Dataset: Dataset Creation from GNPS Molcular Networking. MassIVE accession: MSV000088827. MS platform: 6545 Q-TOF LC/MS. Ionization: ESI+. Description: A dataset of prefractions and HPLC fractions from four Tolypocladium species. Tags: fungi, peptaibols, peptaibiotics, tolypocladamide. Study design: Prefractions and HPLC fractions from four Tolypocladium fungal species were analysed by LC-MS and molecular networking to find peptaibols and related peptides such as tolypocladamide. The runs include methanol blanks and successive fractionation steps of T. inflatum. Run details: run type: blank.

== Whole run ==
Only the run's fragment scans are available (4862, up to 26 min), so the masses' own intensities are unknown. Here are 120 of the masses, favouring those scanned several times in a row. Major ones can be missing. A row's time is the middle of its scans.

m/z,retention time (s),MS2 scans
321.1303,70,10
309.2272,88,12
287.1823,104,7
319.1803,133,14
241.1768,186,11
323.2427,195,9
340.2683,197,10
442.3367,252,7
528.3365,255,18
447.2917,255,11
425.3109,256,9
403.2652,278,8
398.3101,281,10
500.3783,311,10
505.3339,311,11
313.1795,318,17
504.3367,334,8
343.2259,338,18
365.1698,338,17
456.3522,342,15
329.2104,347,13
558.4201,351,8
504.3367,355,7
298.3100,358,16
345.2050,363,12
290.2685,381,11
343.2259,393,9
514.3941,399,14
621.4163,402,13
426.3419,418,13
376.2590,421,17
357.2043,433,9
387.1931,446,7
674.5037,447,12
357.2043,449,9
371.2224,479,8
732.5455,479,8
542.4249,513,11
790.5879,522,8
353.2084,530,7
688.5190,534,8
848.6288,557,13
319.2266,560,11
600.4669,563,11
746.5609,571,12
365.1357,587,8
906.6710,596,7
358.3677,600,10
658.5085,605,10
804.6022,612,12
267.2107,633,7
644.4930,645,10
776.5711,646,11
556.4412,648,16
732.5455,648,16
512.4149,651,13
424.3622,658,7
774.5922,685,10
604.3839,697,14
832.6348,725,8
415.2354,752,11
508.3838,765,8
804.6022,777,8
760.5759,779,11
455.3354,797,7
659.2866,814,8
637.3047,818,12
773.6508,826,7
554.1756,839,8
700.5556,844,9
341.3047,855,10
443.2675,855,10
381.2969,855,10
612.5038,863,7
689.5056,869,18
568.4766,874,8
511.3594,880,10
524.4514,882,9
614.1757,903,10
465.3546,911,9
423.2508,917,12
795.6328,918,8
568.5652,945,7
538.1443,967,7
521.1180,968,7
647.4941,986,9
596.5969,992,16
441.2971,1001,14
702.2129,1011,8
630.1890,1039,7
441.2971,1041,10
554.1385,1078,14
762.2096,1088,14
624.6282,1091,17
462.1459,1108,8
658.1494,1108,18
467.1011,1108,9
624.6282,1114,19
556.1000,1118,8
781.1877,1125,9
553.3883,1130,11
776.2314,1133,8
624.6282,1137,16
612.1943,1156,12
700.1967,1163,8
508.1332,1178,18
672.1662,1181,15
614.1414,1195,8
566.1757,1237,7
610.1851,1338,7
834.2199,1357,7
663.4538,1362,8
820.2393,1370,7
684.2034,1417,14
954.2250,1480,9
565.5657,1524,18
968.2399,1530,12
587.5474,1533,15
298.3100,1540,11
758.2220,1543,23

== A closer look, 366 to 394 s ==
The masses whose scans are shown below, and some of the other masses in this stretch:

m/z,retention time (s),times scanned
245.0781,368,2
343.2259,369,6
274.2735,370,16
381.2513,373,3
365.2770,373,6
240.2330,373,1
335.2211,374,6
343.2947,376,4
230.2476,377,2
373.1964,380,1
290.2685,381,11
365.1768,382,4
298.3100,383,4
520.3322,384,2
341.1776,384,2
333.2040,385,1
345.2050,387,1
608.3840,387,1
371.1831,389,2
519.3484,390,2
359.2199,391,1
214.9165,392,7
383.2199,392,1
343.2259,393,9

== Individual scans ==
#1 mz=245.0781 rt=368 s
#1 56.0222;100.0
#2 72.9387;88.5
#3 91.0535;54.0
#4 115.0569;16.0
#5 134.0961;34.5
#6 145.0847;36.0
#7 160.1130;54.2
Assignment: Small ions: 91.0535 C7H7+. Often a marker: 91.0535 (benzyl or tropylium); isomers are possible.

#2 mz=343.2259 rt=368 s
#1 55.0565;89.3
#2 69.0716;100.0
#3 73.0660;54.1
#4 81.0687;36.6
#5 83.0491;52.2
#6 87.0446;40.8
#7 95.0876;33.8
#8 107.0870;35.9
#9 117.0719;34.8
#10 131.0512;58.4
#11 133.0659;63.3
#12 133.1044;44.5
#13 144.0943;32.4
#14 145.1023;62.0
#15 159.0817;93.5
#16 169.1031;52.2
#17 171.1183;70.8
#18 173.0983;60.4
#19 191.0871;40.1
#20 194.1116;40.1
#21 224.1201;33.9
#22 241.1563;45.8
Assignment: Ion C22H31O3+, likely [M+H]+ of C22H30O3; structure open. Much of the strong signal is not assigned to this ion.

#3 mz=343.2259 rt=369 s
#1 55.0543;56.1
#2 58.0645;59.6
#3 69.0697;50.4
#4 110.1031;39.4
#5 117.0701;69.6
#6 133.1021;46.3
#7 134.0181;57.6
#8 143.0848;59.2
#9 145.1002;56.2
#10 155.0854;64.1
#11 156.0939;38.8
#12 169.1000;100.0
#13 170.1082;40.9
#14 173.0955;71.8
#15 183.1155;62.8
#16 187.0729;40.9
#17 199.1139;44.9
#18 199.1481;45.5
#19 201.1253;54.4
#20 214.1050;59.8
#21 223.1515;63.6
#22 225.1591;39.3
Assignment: Ion formula C22H31O3+; adduct and structure open.
Assigned peaks: 199.1481 C15H19+ loss of C7H12O3; 183.1155 C14H15+ loss of C8H16O3; 173.0955 C12H13O+ loss of C10H18O2; 170.1082 C13H14+•; 169.1000 C13H13+ loss of C9H18O3; 156.0939 C12H12+•; 155.0854 C12H11+ loss of C10H20O3; 145.1002 C11H13+ loss of C11H18O3; 143.0848 C11H11+; 117.0701 C9H9+; 69.0697 C5H9+; 55.0543 C4H7+

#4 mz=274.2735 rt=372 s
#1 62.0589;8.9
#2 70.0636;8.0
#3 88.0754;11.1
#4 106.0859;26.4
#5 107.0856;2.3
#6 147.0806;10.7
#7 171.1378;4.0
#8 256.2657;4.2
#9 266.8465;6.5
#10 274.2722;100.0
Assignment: Ion formula C16H36NO2+; adduct and structure open.
Assigned peaks: 274.2722 C16H36NO2+ (precursor); 107.0856 C8H11+; 106.0859 C4H12NO2+ loss of C12H24; 88.0754 C4H10NO+ loss of C12H26O; 62.0589 C2H8NO+

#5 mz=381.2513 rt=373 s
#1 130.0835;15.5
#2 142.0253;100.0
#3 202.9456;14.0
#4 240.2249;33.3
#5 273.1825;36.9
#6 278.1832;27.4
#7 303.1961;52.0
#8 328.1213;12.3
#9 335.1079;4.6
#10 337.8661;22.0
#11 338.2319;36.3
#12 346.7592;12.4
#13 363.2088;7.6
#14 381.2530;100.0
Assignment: [M+K]+ of C19H38N2O3; a weak lead is Lauramidopropyl betaine, CCCCCCCCCCCC(=O)NCCC[N+](C)(C)CC(=O)[O-] or something close to it. Another ion of the same compound would help confirm this.
Assigned peaks: 381.2530 C19H38KN2O3+ (precursor); 142.0253 C4H9KNO2+

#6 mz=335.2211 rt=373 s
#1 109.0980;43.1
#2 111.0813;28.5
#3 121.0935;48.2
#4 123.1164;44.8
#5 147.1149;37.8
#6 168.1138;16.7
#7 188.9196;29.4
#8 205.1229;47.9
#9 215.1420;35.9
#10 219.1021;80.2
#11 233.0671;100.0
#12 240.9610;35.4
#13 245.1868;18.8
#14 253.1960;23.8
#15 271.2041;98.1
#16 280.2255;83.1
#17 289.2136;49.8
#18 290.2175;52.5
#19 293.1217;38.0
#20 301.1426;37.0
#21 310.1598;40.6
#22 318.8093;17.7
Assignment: Ion C20H31O4+, likely [M+H]+ of C20H30O4; structure open. Much of the strong signal is not assigned to this ion.

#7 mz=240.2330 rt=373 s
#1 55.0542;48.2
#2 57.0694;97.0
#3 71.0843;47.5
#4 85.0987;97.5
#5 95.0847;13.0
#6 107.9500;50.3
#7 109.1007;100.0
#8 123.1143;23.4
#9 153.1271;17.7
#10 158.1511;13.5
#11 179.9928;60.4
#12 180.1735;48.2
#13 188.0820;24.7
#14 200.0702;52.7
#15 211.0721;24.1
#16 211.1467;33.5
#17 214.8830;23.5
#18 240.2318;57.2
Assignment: Best ion formula, uncertain: C15H30NO+. This scan alone may not settle the call.

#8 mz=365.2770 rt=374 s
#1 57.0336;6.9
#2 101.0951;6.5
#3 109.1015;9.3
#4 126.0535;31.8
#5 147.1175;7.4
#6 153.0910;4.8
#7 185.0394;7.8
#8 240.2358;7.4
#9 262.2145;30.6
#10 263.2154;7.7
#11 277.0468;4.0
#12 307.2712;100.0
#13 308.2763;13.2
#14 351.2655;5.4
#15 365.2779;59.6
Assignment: Elutes with scan 5, and together they fit one molecule, C19H38N2O3, as [M+K]+ there and [M+Na]+ here. [M+Na]+ of C19H38N2O3; probably Lauramidopropyl betaine, CCCCCCCCCCCC(=O)NCCC[N+](C)(C)CC(=O)[O-] or a near isomer. Likely class: Carboxylic acids and derivatives.
Assigned peaks: 365.2779 C19H38N2NaO3+ (precursor); 307.2712 C17H36N2NaO+ loss of C2H2O2; 153.0910 C9H13O2+; 147.1175 C11H15+; 109.1015 C8H13+; 101.0951 C6H13O+; 57.0336 C3H5O+

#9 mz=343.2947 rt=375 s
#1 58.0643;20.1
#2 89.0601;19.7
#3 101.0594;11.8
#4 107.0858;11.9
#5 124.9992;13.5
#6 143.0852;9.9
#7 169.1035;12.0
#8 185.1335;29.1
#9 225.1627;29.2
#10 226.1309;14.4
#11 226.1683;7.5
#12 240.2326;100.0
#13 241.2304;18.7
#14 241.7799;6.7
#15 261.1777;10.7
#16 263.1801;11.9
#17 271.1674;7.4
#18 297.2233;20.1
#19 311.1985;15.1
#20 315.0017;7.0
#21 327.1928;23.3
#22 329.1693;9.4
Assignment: Comes out with scan 8, and together they fit one molecule, C19H38N2O3, as [M+Na]+ there and [M+H]+ here. That would make the ion C19H39N2O3+.

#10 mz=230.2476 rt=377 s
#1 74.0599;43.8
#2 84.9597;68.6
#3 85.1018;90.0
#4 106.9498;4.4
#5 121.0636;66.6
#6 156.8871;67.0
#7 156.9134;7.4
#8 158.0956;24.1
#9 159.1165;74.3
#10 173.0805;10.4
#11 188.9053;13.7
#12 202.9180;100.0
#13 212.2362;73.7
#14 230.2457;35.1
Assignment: Best ion formula, uncertain: C14H32NO+. Much of the strong signal is not assigned to this ion.

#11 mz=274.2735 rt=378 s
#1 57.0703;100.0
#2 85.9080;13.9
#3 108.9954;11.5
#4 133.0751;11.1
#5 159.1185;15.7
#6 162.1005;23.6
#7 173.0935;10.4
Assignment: Ion formula C16H36NO2+; adduct and structure open.
Assigned peaks: 57.0703 C4H9+

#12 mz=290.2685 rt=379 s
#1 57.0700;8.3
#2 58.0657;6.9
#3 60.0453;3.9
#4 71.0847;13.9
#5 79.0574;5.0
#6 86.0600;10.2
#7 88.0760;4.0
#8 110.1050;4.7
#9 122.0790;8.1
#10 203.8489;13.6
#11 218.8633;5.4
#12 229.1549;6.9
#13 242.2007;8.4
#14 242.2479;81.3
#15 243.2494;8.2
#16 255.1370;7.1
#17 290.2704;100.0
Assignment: Best ion formula, uncertain: C16H36NO3+.
Assigned peaks: 290.2704 C16H36NO3+ (precursor); 242.2479 C15H32NO+ loss of CH4O2; 88.0760 C4H10NO+; 86.0600 C4H8NO+; 71.0847 C5H11+; 60.0453 C2H6NO+; 58.0657 C3H8N+; 57.0700 C4H9+

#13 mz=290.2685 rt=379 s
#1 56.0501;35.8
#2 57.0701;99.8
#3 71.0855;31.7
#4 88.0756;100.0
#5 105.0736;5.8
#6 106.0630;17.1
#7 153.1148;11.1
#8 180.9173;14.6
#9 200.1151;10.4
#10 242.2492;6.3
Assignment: Ion formula C16H36NO3+; adduct and structure open.
Assigned peaks: 88.0756 C4H10NO+; 71.0855 C5H11+; 57.0701 C4H9+; 56.0501 C3H6N+

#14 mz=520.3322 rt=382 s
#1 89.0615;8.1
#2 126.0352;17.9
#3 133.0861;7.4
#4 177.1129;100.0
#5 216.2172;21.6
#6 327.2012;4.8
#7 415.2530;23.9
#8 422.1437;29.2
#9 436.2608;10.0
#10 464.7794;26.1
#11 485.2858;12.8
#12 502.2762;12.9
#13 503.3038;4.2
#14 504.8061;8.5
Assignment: Likely undecaethylene glycol, OCCOCCOCCOCCOCCOCCOCCOCCOCCOCCOCCO (C22H46O12, [M+NH4]+).
Candidates for C22H46O12 [M+NH4]+, with the chance of each: undecaethylene glycol, OCCOCCOCCOCCOCCOCCOCCOCCOCCOCCOCCO (83%); other (17%)
Assigned peaks: 503.3038 C22H47O12+ loss of NH3; 415.2530 C18H39O10+ from *OCCOCCOCCOCCOCCOCCOCCOCCOCCO; 327.2012 C14H31O8+ from *OCCOCCOCCOCCOCCOCCOCCO; 177.1129 C8H17O4+ from *CCOCCOCCOCCO; 133.0861 C6H13O3+ from *CCOCCOCCO

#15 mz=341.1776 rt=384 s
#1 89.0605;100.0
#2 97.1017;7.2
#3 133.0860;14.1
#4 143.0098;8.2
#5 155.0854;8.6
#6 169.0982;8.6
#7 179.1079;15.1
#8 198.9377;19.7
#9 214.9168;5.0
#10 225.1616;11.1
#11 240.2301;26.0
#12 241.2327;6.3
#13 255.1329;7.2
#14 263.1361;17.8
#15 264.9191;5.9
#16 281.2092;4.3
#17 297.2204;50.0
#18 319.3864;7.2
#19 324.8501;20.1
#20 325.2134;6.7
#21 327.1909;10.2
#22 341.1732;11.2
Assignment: Small ions: 155.0854 C12H11+, 133.0860 C6H13O3+, 97.1017 C7H13+, 89.0605 C4H9O2+. Often a marker: 89.0605 (polyethylene glycol unit); isomers are possible.

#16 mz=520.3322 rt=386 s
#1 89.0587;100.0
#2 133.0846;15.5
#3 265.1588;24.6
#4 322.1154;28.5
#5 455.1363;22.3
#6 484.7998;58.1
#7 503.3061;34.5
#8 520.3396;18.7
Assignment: Likely undecaethylene glycol, OCCOCCOCCOCCOCCOCCOCCOCCOCCOCCOCCO (C22H46O12, [M+NH4]+).
Candidates for C22H46O12 [M+NH4]+, with the chance of each: undecaethylene glycol, OCCOCCOCCOCCOCCOCCOCCOCCOCCOCCOCCO (83%); other (17%)
Assigned peaks: 503.3061 C22H47O12+ loss of NH3; 265.1588 C19H21O+; 89.0587 C4H9O2+ from *CCOCCO

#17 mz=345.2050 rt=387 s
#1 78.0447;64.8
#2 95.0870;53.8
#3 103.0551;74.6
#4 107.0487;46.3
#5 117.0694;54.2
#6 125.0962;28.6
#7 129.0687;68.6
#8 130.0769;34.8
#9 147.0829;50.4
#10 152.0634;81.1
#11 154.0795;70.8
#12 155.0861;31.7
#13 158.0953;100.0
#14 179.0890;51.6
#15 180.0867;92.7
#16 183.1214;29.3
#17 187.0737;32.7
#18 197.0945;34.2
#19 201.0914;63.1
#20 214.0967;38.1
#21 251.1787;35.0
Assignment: Ion C21H29O4+, likely [M+H]+ of C21H28O4; structure open.

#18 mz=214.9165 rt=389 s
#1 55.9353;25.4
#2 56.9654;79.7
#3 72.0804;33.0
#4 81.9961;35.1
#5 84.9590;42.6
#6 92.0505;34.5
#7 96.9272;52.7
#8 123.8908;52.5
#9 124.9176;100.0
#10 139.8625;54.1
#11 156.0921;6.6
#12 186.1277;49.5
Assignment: Reads as inorganic or metal-containing ion.

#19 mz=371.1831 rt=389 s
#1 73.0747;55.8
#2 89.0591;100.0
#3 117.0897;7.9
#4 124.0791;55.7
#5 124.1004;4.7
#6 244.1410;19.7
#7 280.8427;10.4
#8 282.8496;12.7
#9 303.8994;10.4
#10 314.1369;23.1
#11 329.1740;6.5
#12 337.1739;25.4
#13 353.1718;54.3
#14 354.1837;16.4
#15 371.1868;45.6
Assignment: Neutral losses: H2O to 353.1718. Small ions: 89.0591 C4H9O2+. Often a marker: 89.0591 (polyethylene glycol unit); isomers are possible.

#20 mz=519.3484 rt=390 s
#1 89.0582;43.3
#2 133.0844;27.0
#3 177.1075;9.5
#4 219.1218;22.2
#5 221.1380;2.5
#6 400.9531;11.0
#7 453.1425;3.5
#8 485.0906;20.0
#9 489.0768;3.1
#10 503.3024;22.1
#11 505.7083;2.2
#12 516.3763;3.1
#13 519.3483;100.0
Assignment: Ion formula C25H52NaO9+; adduct and structure open. Another ion of the same compound would help confirm this.

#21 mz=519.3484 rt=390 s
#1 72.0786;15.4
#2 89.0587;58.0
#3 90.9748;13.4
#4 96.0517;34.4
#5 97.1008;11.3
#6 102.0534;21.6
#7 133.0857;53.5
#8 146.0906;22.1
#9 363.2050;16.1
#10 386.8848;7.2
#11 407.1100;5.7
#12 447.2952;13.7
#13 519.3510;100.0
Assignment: Ion formula C25H52NaO9+; adduct and structure open. Another ion of the same compound would help confirm this.

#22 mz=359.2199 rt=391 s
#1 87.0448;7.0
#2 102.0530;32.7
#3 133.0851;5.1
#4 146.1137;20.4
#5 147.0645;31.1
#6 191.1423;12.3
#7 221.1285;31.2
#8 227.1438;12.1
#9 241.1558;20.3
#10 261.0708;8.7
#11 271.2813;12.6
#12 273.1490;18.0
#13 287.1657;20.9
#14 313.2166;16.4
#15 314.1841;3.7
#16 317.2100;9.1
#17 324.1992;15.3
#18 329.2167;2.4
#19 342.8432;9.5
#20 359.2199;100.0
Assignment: Neutral losses: C2H2O to 317.2100. Small ions: 87.0448 C4H7O2+.

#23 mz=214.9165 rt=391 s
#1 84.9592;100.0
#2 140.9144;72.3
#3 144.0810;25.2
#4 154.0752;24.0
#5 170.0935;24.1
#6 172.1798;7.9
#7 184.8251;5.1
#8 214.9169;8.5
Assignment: Reads as inorganic or metal-containing ion. This scan alone may not settle the call.

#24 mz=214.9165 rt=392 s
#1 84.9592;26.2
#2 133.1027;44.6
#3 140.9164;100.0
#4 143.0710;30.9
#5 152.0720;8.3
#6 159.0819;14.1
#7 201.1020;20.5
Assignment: Reads as inorganic or metal-containing ion. This scan alone may not settle the call.

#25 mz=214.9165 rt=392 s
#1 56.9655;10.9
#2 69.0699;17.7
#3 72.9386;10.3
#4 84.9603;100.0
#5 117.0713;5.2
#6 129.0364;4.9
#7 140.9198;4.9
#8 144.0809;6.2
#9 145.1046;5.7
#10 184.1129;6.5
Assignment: Reads as inorganic or metal-containing ion. This scan alone may not settle the call.

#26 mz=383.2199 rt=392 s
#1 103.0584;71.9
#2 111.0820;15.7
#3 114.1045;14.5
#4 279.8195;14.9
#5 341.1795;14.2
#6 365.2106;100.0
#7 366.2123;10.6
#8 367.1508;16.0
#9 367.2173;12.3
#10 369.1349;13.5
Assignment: Best ion formula, uncertain: C22H32NaO4+. This scan alone may not settle the call.

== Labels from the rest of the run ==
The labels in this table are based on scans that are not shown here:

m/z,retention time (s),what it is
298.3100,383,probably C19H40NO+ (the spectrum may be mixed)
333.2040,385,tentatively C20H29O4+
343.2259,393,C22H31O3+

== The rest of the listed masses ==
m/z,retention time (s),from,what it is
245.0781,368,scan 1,not assigned
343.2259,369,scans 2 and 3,probably C22H30O3 [M+H]+ (the spectrum may be mixed)
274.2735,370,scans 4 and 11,C16H36NO2+
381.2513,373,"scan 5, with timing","probably [M+K]+ of the molecule that gives 365.2770 (likely Lauramidopropyl betaine or an isomer), usually a lab contaminant"
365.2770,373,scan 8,"likely Lauramidopropyl betaine or an isomer, C19H38N2O3 [M+Na]+, usually a lab contaminant"
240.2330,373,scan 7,tentatively C15H30NO+
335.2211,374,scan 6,probably C20H30O4 [M+H]+ (the spectrum may be mixed)
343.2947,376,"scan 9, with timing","probably [M+H]+ of the molecule that gives 365.2770 (likely Lauramidopropyl betaine or an isomer), usually a lab contaminant"
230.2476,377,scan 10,tentatively C14H32NO+ (the spectrum may be mixed)
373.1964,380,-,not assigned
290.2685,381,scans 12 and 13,tentatively C16H36NO3+
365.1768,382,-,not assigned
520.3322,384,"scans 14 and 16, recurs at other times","likely undecaethylene glycol, C22H46O12 [M+NH4]+, usually a lab contaminant (perhaps background, or a peak's tail)"
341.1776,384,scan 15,not assigned
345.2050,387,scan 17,probably C21H28O4 [M+H]+
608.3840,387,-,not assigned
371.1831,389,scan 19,not assigned
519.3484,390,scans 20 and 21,probably C25H52NaO9+
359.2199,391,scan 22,not assigned
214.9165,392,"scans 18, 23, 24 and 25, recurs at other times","probably an inorganic or metal-containing ion (perhaps background, or a peak's tail)"
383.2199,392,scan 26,tentatively C22H32NaO4+

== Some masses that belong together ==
- At 373 s, 3 masses probably come from one molecule, likely Lauramidopropyl betaine or an isomer (C19H38N2O3), usually a lab contaminant: 365.2770 [M+Na]+, 343.2947 [M+H]+ and 381.2513 [M+K]+.